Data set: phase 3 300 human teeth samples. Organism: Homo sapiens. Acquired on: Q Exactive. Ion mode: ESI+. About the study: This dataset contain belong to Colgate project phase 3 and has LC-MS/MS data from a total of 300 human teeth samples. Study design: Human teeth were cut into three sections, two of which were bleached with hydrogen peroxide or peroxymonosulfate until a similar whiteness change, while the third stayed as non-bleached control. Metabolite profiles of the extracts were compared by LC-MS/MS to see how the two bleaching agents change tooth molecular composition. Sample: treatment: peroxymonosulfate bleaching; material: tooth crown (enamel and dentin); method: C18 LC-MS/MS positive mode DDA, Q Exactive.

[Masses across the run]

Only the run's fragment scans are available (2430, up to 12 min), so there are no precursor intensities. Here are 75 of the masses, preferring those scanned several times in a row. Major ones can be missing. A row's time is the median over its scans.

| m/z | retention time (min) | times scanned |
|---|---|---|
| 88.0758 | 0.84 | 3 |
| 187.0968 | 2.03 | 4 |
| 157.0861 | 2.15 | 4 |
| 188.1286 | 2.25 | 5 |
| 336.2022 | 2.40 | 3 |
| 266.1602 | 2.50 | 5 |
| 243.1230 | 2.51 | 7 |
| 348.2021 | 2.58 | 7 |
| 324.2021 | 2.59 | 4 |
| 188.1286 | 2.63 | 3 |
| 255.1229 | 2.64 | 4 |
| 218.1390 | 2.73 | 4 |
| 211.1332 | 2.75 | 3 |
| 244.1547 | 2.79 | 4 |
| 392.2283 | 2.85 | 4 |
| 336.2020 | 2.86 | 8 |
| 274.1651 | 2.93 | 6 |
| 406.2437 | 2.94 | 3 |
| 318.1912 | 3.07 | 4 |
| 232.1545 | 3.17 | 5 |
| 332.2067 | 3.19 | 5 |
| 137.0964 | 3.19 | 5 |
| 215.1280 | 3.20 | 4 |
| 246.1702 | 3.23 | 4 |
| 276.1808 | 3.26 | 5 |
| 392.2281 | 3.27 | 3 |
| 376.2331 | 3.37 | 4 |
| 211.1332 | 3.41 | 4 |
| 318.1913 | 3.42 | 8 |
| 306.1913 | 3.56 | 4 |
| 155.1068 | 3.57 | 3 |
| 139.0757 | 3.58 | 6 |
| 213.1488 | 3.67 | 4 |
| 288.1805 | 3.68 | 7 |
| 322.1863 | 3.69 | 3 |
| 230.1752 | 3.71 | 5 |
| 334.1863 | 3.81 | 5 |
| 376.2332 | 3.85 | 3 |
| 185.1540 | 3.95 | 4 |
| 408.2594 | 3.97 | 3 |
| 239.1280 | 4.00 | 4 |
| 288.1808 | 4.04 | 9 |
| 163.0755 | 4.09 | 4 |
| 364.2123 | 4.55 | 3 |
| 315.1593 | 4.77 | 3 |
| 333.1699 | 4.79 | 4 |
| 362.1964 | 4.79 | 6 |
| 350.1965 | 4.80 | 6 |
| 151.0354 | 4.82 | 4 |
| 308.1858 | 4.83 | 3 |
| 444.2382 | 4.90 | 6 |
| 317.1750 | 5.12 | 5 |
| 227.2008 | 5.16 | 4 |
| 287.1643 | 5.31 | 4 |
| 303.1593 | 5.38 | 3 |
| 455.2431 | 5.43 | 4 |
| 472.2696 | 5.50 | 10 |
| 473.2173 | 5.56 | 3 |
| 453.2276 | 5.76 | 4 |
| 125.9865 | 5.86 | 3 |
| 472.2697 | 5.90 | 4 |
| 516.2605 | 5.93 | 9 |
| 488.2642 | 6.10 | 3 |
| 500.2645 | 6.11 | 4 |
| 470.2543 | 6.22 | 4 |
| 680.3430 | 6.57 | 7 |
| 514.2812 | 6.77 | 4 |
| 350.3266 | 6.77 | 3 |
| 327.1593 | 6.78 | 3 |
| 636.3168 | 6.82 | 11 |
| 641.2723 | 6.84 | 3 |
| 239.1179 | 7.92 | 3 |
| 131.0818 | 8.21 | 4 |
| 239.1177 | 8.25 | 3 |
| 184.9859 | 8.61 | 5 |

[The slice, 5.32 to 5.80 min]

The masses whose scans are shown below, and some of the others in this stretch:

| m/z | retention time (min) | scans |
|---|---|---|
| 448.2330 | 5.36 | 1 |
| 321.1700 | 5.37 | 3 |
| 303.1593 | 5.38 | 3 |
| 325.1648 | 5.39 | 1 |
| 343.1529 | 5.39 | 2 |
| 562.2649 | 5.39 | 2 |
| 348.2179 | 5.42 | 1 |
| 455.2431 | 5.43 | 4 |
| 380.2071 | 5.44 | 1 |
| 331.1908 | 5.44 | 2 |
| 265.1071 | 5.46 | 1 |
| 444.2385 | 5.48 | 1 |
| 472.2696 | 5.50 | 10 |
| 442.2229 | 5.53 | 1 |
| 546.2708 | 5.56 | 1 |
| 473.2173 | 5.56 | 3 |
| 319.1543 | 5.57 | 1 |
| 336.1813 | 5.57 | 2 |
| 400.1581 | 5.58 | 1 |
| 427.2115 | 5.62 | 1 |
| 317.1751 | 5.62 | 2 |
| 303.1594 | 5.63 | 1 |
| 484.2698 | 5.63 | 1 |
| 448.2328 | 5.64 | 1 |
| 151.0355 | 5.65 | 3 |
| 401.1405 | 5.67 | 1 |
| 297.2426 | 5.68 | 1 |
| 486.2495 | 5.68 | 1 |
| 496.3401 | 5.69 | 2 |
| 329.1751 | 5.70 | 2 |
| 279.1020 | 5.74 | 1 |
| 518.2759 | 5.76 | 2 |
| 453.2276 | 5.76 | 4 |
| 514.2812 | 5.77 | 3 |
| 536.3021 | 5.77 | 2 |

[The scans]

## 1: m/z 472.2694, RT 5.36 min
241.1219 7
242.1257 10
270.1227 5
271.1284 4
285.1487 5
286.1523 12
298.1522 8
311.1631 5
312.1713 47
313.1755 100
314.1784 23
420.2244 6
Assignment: Ion formula probably C27H38NO6+. A better scan would help confirm this. Much of the strong signal is not assigned to this ion.

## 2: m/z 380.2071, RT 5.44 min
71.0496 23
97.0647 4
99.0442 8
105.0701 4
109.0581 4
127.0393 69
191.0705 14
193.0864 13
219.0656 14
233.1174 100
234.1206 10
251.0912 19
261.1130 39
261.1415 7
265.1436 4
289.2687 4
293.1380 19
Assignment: Likely formula C20H26O6 ([M+NH4]+, ion C20H30NO6+).
Peak assignments:
- 71.0496 C4H7O+
- 97.0647 C6H9O+
- 99.0442 C5H7O2+
- 105.0701 C8H9+
- 127.0393 C6H7O3+
- 191.0705 C11H11O3+ loss of C9H19NO3
- 193.0864 C11H13O3+ loss of C9H17NO3
- 219.0656 C12H11O4+ loss of C8H19NO2
- 233.1174 C14H17O3+ loss of C6H13NO3
- 251.0912 C13H15O5+ loss of C7H15NO
- 261.1130 C15H17O4+ loss of C5H13NO2
- 265.1436 C15H21O4+ loss of C5H9NO2
- 293.1380 C16H21O5+ loss of C4H9NO

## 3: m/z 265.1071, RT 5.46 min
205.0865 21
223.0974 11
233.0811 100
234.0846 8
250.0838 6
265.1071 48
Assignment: Composition C14H17O5+; not identified further.
Peak assignments:
- 205.0865 C12H13O3+ loss of C2H4O2
- 223.0974 C12H15O4+ loss of C2H2O
- 233.0811 C13H13O4+ loss of CH4O
- 265.1071 C14H17O5+ precursor

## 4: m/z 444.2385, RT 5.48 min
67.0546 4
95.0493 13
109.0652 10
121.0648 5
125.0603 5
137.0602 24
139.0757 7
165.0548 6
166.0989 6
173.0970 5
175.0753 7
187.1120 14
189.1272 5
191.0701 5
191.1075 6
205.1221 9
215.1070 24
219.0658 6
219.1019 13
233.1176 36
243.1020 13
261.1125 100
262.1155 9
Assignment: Likely formula C25H30O6 ([M+NH4]+, ion C25H34NO6+).
Peak assignments:
- 67.0546 C5H7+
- 95.0493 C6H7O+
- 109.0652 C7H9O+
- 121.0648 C8H9O+
- 125.0603 C7H9O2+
- 137.0602 C8H9O2+
- 139.0757 C8H11O2+
- 165.0548 C9H9O3+
- 173.0970 C12H13O+
- 175.0753 C11H11O2+
- 187.1120 C13H15O+
- 189.1272 C13H17O+
- 191.0701 C11H11O3+
- 191.1075 C12H15O2+
- 205.1221 C13H17O2+
- 215.1070 C14H15O2+
- 219.0658 C12H11O4+
- 219.1019 C13H15O3+
- 233.1176 C14H17O3+
- 243.1020 C15H15O3+
- 261.1125 C15H17O4+ loss of C10H17NO2

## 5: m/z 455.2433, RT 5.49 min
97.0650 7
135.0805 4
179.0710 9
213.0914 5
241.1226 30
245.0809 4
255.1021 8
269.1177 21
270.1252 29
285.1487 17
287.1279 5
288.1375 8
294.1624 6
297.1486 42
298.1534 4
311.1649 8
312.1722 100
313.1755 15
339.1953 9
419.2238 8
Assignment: Ion formula probably C27H35O6+.
Peak assignments:
- 97.0650 C6H9O+
- 135.0805 C9H11O+
- 179.0710 C10H11O3+
- 213.0914 C14H13O2+
- 241.1226 C16H17O2+
- 245.0809 C14H13O4+
- 255.1021 C16H15O3+
- 269.1177 C17H17O3+ loss of C10H18O3
- 270.1252 C17H18O3+•
- 285.1487 C18H21O3+ loss of C9H14O3
- 287.1279 C17H19O4+ loss of C10H16O2
- 297.1486 C19H21O3+ loss of C8H14O3
- 311.1649 C20H23O3+ loss of C7H12O3
- 312.1722 C20H24O3+•
- 339.1953 C22H27O3+ loss of C5H8O3
- 419.2238 C27H31O4+ loss of 2 H2O

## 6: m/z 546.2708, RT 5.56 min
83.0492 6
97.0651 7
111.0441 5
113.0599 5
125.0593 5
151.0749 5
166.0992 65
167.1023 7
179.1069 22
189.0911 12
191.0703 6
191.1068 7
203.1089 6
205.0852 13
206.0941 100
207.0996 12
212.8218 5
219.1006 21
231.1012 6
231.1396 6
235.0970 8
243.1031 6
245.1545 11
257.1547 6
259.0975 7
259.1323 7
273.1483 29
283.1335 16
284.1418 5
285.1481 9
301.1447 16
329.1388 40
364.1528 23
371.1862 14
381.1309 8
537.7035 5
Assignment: Fragments with one fitting formula: 113.0599 C6H9O2+, 111.0441 C6H7O2+, 97.0651 C6H9O+, 83.0492 C5H7O+.

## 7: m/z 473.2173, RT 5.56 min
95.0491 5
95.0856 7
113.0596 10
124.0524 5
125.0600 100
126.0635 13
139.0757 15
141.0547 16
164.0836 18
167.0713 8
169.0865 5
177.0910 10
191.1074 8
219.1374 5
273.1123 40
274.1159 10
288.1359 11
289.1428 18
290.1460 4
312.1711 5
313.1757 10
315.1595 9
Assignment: Fragments with one fitting formula: 169.0865 C9H13O3+, 141.0547 C7H9O3+, 139.0757 C8H11O2+, 125.0600 C7H9O2+, 113.0596 C6H9O2+, 95.0856 C7H11+.

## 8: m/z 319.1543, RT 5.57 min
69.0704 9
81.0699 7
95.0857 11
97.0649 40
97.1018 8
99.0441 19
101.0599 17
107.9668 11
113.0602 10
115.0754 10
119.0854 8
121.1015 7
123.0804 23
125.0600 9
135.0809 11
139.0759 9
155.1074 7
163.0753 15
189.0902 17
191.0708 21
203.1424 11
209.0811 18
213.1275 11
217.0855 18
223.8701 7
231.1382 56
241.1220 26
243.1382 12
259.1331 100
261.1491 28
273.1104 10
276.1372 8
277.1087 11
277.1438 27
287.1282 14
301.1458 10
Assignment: Composition C18H23O5+; not identified further.
Peak assignments:
- 69.0704 C5H9+
- 81.0699 C6H9+
- 95.0857 C7H11+
- 97.0649 C6H9O+
- 97.1018 C7H13+
- 99.0441 C5H7O2+
- 101.0599 C5H9O2+
- 113.0602 C6H9O2+
- 115.0754 C6H11O2+
- 119.0854 C9H11+
- 121.1015 C9H13+ loss of C9H10O5
- 125.0600 C7H9O2+ loss of C11H14O3
- 135.0809 C9H11O+ loss of C9H12O4
- 139.0759 C8H11O2+ loss of C10H12O3
- 155.1074 C9H15O2+ loss of C9H8O3
- 163.0753 C10H11O2+ loss of C8H12O3
- 191.0708 C11H11O3+ loss of C7H12O2
- 209.0811 C11H13O4+ loss of C7H10O
- 213.1275 C15H17O+ loss of C3H6O4
- 217.0855 C13H13O3+ loss of C5H10O2
- 231.1382 C15H19O2+ loss of C3H4O3
- 241.1220 C16H17O2+ loss of C2H6O3
- 243.1382 C16H19O2+ loss of C2H4O3
- 259.1331 C16H19O3+ loss of C2H4O2
- 261.1491 C16H21O3+ loss of C2H2O2
- 277.1438 C16H21O4+ loss of C2H2O
- 287.1282 C17H19O4+ loss of CH4O

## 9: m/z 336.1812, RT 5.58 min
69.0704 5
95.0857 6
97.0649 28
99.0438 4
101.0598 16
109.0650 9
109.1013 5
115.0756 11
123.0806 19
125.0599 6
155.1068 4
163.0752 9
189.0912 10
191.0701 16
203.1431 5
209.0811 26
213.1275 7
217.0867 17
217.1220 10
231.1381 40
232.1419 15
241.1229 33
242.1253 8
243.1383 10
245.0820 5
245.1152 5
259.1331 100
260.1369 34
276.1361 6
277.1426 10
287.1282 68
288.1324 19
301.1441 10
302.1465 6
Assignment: Likely formula C18H22O5 ([M+NH4]+, ion C18H26NO5+).
Peak assignments:
- 69.0704 C5H9+
- 95.0857 C7H11+
- 97.0649 C6H9O+
- 99.0438 C5H7O2+
- 101.0598 C5H9O2+
- 109.0650 C7H9O+
- 109.1013 C8H13+
- 115.0756 C6H11O2+
- 125.0599 C7H9O2+
- 155.1068 C9H15O2+ loss of C9H11NO3
- 163.0752 C10H11O2+ loss of C8H15NO3
- 189.0912 C12H13O2+ loss of C6H13NO3
- 191.0701 C11H11O3+ loss of C7H15NO2
- 203.1431 C14H19O+ loss of C4H7NO4
- 209.0811 C11H13O4+ loss of C7H13NO
- 213.1275 C15H17O+ loss of C3H9NO4
- 217.0867 C13H13O3+ loss of C5H13NO2
- 217.1220 C14H17O2+ loss of C4H9NO3
- 231.1381 C15H19O2+ loss of C3H7NO3
- 241.1229 C16H17O2+
- 243.1383 C16H19O2+ loss of C2H7NO3
- 259.1331 C16H19O3+ loss of C2H7NO2
- 287.1282 C17H19O4+
- 301.1441 C18H21O4+ loss of H2O + NH3

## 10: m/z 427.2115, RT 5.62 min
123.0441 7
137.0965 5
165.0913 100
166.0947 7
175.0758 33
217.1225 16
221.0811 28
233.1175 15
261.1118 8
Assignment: Formula candidates: C25H31O6+, score 0.82. If C25H31O6+: fragment formulas: 261.1118 C15H17O4+, 233.1175 C14H17O3+, 221.0811 C12H13O4+, 217.1225 C14H17O2+, 175.0758 C11H11O2+, 165.0913 C10H13O2+, 137.0965 C9H13O+, 123.0441 C7H7O2+.

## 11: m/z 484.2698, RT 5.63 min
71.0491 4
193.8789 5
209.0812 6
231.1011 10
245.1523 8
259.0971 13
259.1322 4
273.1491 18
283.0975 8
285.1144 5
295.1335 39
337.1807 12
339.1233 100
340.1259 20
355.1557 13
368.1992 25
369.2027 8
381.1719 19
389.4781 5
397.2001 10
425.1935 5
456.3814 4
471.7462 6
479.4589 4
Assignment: Ion formula probably C28H38NO6+.
Peak assignments:
- 71.0491 C4H7O+
- 209.0812 C11H13O4+
- 259.0971 C15H15O4+
- 273.1491 C17H21O3+
- 283.0975 C17H15O4+
- 295.1335 C19H19O3+ loss of C9H19NO3
- 337.1807 C22H25O3+ loss of C6H13NO3
- 339.1233 C20H19O5+ loss of C8H19NO
- 355.1557 C21H23O5+ loss of C7H15NO
- 368.1992 C23H28O4+•
- 381.1719 C23H25O5+ loss of C5H13NO

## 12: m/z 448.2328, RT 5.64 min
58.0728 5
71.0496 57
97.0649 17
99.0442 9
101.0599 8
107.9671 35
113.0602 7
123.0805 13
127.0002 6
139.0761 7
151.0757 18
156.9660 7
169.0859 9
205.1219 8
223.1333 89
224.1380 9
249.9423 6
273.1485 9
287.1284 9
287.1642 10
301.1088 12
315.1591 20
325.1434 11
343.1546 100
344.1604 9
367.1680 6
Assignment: Ion formula probably C24H34NO7+.
Peak assignments:
- 71.0496 C4H7O+
- 97.0649 C6H9O+
- 99.0442 C5H7O2+
- 101.0599 C5H9O2+
- 113.0602 C6H9O2+
- 139.0761 C8H11O2+
- 151.0757 C9H11O2+
- 169.0859 C9H13O3+
- 205.1219 C13H17O2+
- 223.1333 C13H19O3+
- 273.1485 C17H21O3+ loss of C7H13NO4
- 287.1284 C17H19O4+ loss of C7H15NO3
- 287.1642 C18H23O3+ loss of C6H11NO4
- 301.1088 C17H17O5+ loss of C7H17NO2
- 315.1591 C19H23O4+ loss of C5H11NO3
- 343.1546 C20H23O5+ loss of C4H11NO2

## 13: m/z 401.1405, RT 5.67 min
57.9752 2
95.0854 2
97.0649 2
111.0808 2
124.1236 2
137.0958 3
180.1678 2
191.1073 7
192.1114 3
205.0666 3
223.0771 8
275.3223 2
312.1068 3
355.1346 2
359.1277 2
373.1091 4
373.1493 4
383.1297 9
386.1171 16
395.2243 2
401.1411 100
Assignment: Mass differences fit H2O to 383.1297, C2H4 to 373.1091, CH2O2 to 355.1346. Fragments with one fitting formula: 111.0808 C7H11O+, 97.0649 C6H9O+, 95.0854 C7H11+.

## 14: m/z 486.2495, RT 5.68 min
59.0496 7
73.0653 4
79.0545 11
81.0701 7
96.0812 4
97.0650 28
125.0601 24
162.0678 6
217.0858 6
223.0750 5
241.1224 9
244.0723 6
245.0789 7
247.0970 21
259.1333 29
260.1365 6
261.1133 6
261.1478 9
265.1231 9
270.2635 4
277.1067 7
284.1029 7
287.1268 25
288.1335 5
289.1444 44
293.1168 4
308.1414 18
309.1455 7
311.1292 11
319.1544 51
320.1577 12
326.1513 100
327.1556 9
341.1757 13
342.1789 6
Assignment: Fragments with one fitting formula: 125.0601 C7H9O2+, 97.0650 C6H9O+, 81.0701 C6H9+, 79.0545 C6H7+, 59.0496 C3H7O+.

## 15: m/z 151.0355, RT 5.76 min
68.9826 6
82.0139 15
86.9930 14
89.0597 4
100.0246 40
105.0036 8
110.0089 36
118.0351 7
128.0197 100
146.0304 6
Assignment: Likely magnesium adduct ion: MgC5H7N2O2+.

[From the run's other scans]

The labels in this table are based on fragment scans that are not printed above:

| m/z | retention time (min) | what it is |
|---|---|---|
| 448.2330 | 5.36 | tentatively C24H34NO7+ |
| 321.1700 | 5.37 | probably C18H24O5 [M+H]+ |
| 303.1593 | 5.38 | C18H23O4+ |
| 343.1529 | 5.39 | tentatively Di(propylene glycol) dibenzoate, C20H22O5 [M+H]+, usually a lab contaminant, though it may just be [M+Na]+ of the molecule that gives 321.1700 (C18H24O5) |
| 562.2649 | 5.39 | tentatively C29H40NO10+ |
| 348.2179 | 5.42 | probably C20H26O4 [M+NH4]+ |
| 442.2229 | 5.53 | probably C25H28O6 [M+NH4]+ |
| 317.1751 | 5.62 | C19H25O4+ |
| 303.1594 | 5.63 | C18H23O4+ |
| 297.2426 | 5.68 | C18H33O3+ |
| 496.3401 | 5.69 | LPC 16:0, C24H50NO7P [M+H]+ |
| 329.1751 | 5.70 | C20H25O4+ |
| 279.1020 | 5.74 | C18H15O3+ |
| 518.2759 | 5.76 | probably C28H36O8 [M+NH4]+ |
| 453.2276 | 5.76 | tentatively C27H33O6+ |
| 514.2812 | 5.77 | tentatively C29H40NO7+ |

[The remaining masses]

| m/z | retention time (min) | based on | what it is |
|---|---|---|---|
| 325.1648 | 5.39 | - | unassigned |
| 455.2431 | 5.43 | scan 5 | tentatively C27H35O6+ |
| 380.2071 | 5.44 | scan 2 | probably C20H26O6 [M+NH4]+ |
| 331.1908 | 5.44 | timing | probably [M+H]+ of the molecule that gives 348.2179 (C20H26O4) |
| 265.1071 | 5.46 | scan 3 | C14H17O5+ |
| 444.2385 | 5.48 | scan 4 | probably C25H30O6 [M+NH4]+ |
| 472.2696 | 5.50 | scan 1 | tentatively C27H38NO6+ (the spectrum may be mixed) |
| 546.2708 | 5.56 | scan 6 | unassigned |
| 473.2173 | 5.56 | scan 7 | unassigned |
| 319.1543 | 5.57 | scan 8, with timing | probably [M+H]+ of the molecule that gives 336.1813 (C18H22O5) |
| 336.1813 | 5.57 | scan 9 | probably C18H22O5 [M+NH4]+ |
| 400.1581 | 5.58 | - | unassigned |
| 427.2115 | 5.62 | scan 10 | unassigned |
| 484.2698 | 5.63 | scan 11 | tentatively C28H38NO6+ |
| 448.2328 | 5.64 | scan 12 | tentatively C24H34NO7+ |
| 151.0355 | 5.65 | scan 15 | probably a magnesium adduct ion |
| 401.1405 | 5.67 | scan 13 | unassigned |
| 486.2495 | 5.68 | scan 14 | unassigned |
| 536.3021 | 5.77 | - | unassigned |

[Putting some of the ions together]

- At 5.42 min, 2 masses probably come from one molecule, C20H26O4: 348.2179 [M+NH4]+ and 331.1908 [M+H]+.
- At 5.57 min, 2 masses probably come from one molecule, C18H22O5: 336.1813 [M+NH4]+ and 319.1543 [M+H]+.